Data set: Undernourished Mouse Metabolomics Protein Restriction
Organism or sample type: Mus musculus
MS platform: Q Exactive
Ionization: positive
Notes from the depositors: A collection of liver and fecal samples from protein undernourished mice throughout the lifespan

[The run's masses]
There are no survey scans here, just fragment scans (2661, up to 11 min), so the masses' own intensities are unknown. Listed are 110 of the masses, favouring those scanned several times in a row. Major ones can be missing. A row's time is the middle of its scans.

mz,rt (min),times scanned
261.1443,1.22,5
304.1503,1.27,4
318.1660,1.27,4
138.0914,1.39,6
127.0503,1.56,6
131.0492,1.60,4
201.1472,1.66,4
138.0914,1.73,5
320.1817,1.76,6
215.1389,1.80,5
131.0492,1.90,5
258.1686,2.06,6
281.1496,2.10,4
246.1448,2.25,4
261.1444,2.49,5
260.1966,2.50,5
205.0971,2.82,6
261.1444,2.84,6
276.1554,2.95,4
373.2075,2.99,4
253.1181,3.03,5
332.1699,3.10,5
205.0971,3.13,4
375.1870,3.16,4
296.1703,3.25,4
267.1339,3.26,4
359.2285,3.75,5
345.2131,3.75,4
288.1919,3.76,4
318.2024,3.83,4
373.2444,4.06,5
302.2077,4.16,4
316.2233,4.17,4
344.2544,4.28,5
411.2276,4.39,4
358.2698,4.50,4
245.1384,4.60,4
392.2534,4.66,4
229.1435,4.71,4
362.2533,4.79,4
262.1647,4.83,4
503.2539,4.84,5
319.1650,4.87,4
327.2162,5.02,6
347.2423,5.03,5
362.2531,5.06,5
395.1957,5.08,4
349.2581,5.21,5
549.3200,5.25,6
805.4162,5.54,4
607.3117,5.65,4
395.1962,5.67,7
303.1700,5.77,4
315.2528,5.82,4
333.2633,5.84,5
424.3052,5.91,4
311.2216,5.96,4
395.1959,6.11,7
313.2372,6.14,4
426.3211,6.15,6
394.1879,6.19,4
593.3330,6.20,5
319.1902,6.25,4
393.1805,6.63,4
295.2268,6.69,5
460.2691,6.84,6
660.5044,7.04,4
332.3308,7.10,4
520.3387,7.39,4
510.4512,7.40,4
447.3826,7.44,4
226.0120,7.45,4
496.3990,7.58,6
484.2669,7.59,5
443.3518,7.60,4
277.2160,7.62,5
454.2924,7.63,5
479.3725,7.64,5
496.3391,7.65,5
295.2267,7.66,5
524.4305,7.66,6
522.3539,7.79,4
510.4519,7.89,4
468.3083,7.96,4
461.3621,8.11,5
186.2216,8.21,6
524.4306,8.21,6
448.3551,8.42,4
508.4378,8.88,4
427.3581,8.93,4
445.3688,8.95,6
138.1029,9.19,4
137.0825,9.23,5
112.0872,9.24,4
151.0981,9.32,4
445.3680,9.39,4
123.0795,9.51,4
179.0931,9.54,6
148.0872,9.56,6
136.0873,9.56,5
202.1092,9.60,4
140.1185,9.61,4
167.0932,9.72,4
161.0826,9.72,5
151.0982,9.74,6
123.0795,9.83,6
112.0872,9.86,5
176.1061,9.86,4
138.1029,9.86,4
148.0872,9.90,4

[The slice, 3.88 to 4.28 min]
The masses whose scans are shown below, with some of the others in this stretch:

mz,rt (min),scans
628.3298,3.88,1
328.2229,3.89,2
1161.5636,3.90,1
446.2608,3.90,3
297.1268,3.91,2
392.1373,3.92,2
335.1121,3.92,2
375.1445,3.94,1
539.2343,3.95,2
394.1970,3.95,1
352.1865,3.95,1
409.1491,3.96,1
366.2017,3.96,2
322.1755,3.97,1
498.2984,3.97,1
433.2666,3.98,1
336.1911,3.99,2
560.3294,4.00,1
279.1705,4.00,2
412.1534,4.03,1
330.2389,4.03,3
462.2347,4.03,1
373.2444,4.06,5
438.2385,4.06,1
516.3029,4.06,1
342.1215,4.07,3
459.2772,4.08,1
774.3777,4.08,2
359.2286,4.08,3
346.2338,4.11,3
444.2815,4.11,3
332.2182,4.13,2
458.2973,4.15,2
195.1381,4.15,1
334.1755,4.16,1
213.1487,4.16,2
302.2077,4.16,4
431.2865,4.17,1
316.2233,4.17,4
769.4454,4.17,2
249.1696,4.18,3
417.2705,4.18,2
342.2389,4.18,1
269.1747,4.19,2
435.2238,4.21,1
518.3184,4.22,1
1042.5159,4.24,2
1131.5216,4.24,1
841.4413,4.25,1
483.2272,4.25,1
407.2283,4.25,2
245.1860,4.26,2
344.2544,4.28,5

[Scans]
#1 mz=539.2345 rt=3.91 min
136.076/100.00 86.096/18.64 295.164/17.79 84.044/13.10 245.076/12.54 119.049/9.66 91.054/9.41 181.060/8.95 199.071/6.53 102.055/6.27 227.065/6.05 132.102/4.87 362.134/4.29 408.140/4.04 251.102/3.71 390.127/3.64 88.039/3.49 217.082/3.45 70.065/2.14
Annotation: Likely formula C24H34N4O10 ([M+H]+, ion C24H35N4O10+). Estimated probability 0.99. Class: Polypeptides.

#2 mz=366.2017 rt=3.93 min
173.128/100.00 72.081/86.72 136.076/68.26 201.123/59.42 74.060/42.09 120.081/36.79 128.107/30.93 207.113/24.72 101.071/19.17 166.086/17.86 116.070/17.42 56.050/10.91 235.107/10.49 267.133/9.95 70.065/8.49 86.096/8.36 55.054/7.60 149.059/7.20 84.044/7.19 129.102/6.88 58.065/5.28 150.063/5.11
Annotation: Tentatively Thr-Val-Phe, CC(C)C(NC(=O)C(N)C(C)O)C(=O)NC(Cc1ccccc1)C(=O)O or a related isomer (C18H27N3O5, [M+H]+). Estimated probability 0.58. Class: Polypeptides.

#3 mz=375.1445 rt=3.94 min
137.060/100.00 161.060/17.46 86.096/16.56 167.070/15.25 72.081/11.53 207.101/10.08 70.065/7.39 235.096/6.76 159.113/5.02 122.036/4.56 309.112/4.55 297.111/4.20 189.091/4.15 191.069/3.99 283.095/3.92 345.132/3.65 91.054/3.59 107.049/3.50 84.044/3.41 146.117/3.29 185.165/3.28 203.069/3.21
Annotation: Small ions: 159.113 C7H15N2O2+, 86.096 C5H12N+, 72.081 C4H10N+, 70.065 C4H8N+. Commonly read as 86.096 (leucine or isoleucine immonium), though other structures fit.

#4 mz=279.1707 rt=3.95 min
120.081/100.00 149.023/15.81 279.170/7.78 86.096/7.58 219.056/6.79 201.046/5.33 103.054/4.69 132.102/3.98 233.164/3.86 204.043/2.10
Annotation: Likely formula C15H22N2O3 ([M+H]+, ion C15H23N2O3+). Estimated probability 0.92. Class: Carboxylic acids and derivatives.
Ranked candidates for C15H22N2O3 [M+H]+: H-Leu-Phe-OH, CC(C)CC(N)C(=O)NC(Cc1ccccc1)C(=O)O 0.12; H-Phe-Leu-OH, CC(C)CC(NC(=O)C(N)Cc1ccccc1)C(=O)O 0.06; H-Ile-Phe, CCC(C)C(N)C(=O)NC(Cc1ccccc1)C(=O)O 0.05; Phenylalanylisoleucine, CCC(C)C(NC(=O)C(N)Cc1ccccc1)C(=O)O 0.03; none of these 0.74

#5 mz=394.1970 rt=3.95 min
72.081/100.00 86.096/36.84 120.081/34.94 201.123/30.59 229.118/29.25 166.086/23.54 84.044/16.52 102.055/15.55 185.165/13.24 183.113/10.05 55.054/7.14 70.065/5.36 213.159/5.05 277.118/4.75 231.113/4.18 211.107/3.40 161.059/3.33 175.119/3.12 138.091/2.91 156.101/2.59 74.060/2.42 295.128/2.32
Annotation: [M+H]+ of C19H27N3O6; probably Val-Glu-Phe, CC(C)C(N)C(=O)NC(CCC(=O)O)C(=O)NC(Cc1ccccc1)C(=O)O or a near isomer. Estimated probability 0.70. Class: Carboxylic acids and derivatives.

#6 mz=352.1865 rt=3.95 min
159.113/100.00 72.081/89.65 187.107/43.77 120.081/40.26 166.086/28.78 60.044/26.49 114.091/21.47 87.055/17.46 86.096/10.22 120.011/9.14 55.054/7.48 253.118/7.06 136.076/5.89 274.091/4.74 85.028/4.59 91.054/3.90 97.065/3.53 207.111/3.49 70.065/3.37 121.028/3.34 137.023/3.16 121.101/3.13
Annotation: Tentatively Val-Ser-Phe, CC(C)C(N)C(=O)NC(CO)C(=O)NC(Cc1ccccc1)C(=O)O or a related isomer (C17H25N3O5, [M+H]+). Estimated probability 0.67. Class: Polypeptides.

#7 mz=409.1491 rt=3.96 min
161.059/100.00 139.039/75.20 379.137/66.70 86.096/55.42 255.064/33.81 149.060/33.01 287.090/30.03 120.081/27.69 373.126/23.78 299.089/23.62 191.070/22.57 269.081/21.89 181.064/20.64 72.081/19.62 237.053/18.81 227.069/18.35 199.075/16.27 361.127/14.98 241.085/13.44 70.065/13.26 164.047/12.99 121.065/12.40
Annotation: Losses from the precursor: CH2O to 379.137. Small ions: 139.039 C7H7O3+, 120.081 C8H10N+, 86.096 C5H12N+, 72.081 C4H10N+, 70.065 C4H8N+. Commonly read as 120.081 (phenylalanine immonium), 86.096 (leucine or isoleucine immonium), though other structures fit.

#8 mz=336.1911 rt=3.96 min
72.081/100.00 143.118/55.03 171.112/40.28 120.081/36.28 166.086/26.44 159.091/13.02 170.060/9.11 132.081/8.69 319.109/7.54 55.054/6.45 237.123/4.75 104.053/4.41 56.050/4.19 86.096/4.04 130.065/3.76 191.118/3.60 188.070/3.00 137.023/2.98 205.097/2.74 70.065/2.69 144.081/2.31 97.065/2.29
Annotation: Likely formula C17H25N3O4 ([M+H]+, ion C17H26N3O4+). Estimated probability 0.94. Class: Polypeptides.
Ranked candidates for C17H25N3O4 [M+H]+: Ala-Val-Phe, CC(N)C(=O)NC(C(=O)NC(Cc1ccccc1)C(=O)O)C(C)C 0.24; Val-Ala-Phe, CC(NC(=O)C(N)C(C)C)C(=O)NC(Cc1ccccc1)C(=O)O 0.22; none of these 0.54

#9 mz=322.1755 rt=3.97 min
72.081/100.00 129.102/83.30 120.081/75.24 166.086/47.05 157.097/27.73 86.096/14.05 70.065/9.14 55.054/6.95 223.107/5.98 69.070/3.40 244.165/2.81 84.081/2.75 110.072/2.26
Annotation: Tentatively Val-Gly-Phe, CC(C)C(N)C(=O)NCC(=O)NC(Cc1ccccc1)C(=O)O or a related isomer (C16H23N3O4, [M+H]+). Estimated probability 0.68. Class: Polypeptides.

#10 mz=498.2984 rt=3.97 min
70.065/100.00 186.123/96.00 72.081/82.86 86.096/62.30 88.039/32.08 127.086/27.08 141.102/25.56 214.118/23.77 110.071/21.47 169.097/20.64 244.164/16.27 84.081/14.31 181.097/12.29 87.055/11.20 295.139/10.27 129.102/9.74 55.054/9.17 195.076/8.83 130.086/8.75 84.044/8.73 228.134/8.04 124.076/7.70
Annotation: Candidate ion formulas, none certain: C25H44N3O5S+ 0.15. Small ions: 127.086 C6H11N2O+, 88.039 C3H6NO2+, 86.096 C5H12N+, 72.081 C4H10N+, 70.065 C4H8N+. Commonly read as 86.096 (leucine or isoleucine immonium), 70.065 (proline immonium), though other structures fit.

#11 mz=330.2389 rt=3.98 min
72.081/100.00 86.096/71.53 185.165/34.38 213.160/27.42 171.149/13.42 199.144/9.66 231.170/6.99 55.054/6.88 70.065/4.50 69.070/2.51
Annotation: Tentatively Val-Val-Ile, CCC(C)C(NC(=O)C(NC(=O)C(N)C(C)C)C(C)C)C(=O)O or a related isomer (C16H31N3O4, [M+H]+). Estimated probability 0.53. Class: Polypeptides.
Ranked candidates for C16H31N3O4 [M+H]+: Val-Val-Ile, CCC(C)C(NC(=O)C(NC(=O)C(N)C(C)C)C(C)C)C(=O)O 0.21; Val-Ile-Val, CCC(C)C(NC(=O)C(N)C(C)C)C(=O)NC(C(=O)O)C(C)C 0.13; none of these 0.66

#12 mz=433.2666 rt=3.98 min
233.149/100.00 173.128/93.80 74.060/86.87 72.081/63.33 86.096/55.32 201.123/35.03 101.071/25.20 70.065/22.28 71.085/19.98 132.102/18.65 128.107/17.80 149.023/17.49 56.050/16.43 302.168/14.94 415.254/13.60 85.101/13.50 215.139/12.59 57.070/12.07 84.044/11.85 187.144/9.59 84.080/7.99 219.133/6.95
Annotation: Likely formula C19H36N4O7 ([M+H]+, ion C19H37N4O7+). Estimated probability 0.83.

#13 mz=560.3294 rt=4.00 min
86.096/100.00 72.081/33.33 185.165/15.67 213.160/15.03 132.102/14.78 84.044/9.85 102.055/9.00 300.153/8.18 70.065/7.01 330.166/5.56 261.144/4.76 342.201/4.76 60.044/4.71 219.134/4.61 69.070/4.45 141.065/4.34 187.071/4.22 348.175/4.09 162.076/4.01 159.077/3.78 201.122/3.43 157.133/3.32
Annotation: Likely formula C25H45N5O9 ([M+H]+, ion C25H46N5O9+). Estimated probability 0.90. Class: Carboxylic acids and derivatives.

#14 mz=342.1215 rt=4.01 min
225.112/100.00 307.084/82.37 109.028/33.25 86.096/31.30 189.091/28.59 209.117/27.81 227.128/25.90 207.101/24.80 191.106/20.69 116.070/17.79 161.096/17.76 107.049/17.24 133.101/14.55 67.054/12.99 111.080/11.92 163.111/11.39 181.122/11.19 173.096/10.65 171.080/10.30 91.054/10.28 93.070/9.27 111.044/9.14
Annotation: Best ion formula, uncertain: C12H24NO8S+. Estimated probability 0.59.

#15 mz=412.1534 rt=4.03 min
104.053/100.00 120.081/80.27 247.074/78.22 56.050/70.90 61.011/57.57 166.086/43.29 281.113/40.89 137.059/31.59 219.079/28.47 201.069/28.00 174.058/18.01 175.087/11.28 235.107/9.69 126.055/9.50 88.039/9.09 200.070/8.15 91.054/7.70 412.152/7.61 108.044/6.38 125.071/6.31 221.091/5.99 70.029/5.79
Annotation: [M+H]+ of C18H25N3O6S; probably Met-Asp-Phe, CSCCC(N)C(=O)NC(CC(=O)O)C(=O)NC(Cc1ccccc1)C(=O)O or a near isomer. Estimated probability 0.73. Class: Polypeptides.

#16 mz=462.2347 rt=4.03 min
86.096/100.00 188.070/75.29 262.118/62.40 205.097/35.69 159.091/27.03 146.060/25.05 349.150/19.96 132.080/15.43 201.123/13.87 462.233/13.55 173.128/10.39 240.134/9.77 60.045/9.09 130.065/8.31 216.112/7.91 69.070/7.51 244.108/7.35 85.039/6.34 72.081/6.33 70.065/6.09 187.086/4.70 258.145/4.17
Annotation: Likely formula C22H31N5O6 ([M+H]+, ion C22H32N5O6+). Estimated probability 0.99. Class: Polypeptides.
Ranked candidates for C22H31N5O6 [M+H]+: CCC(C)C(N)C(=O)NC(CO)C(=O)NCC(=O)NC(Cc1c[nH]c2ccccc12)C(=O)O (in silico) 0.21; none of these 0.79

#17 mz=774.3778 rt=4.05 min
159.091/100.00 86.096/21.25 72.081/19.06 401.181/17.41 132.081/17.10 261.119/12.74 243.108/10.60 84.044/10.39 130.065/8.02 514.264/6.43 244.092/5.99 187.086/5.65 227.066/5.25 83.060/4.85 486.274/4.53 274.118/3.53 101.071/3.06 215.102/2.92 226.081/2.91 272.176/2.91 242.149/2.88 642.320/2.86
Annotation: Small ions: 159.091 C10H11N2+, 132.081 C9H10N+, 86.096 C5H12N+, 84.044 C4H6NO+, 72.081 C4H10N+. Commonly read as 159.091 (tryptophan immonium), 86.096 (leucine or isoleucine immonium), though other structures fit.

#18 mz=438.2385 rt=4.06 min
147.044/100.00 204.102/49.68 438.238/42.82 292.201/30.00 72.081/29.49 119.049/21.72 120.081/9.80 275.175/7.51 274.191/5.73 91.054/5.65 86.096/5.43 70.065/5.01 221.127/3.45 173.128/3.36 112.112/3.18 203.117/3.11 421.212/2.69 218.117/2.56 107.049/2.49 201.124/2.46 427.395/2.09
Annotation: Tentatively Dicoumaroyl Spermidine, O=C(C=Cc1ccc(O)cc1)NCCCCNCCCNC(=O)C=Cc1ccc(O)cc1 (C25H31N3O4, [M+H]+). Estimated probability 0.53.
Ranked candidates for C25H31N3O4 [M+H]+: Dicoumaroyl Spermidine, O=C(C=Cc1ccc(O)cc1)NCCCCNCCCNC(=O)C=Cc1ccc(O)cc1 0.53; O=C1CC(c2ccc(O)cc2)NCCCN(C(=O)C=Cc2ccc(O)cc2)CCCCN1 0.09; O=C1CC(c2ccc(O)cc2)NCCCCN(C(=O)C=Cc2ccc(O)cc2)CCCN1 (in silico) 0.03; none of these 0.35

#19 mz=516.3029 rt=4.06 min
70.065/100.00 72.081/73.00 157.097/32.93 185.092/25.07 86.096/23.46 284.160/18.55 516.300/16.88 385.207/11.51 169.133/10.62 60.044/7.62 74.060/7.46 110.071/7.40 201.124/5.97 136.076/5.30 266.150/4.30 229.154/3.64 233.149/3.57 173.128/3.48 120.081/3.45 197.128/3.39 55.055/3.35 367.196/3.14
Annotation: Likely formula C23H41N5O8 ([M+H]+, ion C23H42N5O8+). Estimated probability 0.99. Class: Polypeptides.

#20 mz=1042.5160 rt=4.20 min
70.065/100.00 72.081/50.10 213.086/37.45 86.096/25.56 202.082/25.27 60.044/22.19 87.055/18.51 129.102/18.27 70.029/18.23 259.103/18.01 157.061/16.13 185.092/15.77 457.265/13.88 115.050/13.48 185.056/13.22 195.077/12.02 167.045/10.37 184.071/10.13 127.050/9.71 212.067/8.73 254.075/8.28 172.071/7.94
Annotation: Small ions: 87.055 C3H7N2O+, 86.096 C5H12N+, 72.081 C4H10N+, 70.065 C4H8N+, 60.044 C2H6NO+. Commonly read as 70.065 (proline immonium), though other structures fit.

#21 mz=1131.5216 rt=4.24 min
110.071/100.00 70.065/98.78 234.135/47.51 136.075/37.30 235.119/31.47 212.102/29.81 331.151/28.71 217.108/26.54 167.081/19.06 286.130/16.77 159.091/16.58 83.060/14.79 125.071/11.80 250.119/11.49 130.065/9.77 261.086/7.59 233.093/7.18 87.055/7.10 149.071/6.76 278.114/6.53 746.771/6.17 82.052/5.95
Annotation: Small ions: 167.081 C8H11N2O2+, 159.091 C10H11N2+, 136.075 C8H10NO+, 110.071 C5H8N3+, 70.065 C4H8N+. Commonly read as 159.091 (tryptophan immonium), 136.075 (tyrosine immonium), 110.071 (histidine immonium), though other structures fit.

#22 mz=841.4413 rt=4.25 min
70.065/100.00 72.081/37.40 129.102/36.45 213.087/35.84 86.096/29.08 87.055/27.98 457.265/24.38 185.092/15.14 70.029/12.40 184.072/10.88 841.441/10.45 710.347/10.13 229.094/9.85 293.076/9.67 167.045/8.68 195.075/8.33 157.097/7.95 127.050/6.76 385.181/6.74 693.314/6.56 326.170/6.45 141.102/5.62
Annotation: Small ions: 129.102 C6H13N2O+, 87.055 C3H7N2O+, 86.096 C5H12N+, 72.081 C4H10N+, 70.065 C4H8N+. Commonly read as 70.065 (proline immonium), though other structures fit.

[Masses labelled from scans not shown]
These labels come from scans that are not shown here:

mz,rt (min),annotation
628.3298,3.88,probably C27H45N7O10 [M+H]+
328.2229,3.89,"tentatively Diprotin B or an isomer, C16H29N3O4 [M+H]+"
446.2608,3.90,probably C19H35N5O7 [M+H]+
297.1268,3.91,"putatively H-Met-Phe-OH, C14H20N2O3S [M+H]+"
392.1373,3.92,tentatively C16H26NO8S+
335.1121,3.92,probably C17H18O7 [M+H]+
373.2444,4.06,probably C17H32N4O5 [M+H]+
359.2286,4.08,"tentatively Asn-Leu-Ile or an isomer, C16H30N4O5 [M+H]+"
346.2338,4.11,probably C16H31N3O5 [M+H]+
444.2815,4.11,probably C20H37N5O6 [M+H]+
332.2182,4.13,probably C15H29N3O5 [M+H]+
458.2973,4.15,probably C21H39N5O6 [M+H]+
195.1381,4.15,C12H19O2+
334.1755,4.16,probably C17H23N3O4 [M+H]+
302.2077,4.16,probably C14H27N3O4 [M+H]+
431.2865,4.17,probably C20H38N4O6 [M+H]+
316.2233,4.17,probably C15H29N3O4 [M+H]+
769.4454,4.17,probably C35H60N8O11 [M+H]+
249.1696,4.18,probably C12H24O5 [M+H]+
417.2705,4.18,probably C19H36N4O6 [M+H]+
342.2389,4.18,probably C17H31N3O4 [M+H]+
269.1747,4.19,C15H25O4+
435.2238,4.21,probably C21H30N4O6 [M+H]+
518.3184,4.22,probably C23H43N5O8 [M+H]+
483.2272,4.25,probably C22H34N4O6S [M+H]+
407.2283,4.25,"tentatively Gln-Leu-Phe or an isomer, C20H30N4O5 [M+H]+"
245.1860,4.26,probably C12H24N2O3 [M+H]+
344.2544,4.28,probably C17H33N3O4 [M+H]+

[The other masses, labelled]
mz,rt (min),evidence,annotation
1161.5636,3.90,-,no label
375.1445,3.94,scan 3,no label
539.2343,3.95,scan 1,probably C24H34N4O10 [M+H]+
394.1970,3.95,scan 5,"likely Val-Glu-Phe or an isomer, C19H27N3O6 [M+H]+"
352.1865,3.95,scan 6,"tentatively Val-Ser-Phe or an isomer, C17H25N3O5 [M+H]+"
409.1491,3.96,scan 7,no label
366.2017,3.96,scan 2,"tentatively Thr-Val-Phe or an isomer, C18H27N3O5 [M+H]+"
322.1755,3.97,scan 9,"tentatively Val-Gly-Phe or an isomer, C16H23N3O4 [M+H]+"
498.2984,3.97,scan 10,no label
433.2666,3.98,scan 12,probably C19H36N4O7 [M+H]+
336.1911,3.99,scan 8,probably C17H25N3O4 [M+H]+
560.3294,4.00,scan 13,probably C25H45N5O9 [M+H]+
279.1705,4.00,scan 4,probably C15H22N2O3 [M+H]+
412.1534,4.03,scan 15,"likely Met-Asp-Phe or an isomer, C18H25N3O6S [M+H]+"
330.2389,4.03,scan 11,"tentatively Val-Val-Ile or an isomer, C16H31N3O4 [M+H]+"
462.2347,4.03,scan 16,probably C22H31N5O6 [M+H]+
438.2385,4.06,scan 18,"tentatively Dicoumaroyl Spermidine, C25H31N3O4 [M+H]+"
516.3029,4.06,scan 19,probably C23H41N5O8 [M+H]+
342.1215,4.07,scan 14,tentatively C12H24NO8S+
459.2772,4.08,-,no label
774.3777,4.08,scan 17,no label
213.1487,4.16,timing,probably [M+H-2H2O]+ of the molecule that gives 249.1696 (C12H24O5)
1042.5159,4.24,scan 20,no label
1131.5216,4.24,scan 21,no label
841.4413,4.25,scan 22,no label

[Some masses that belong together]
- At 4.18 min, 2 masses probably come from one molecule, C12H24O5: 249.1696 [M+H]+ and 213.1487 [M+H-2H2O]+.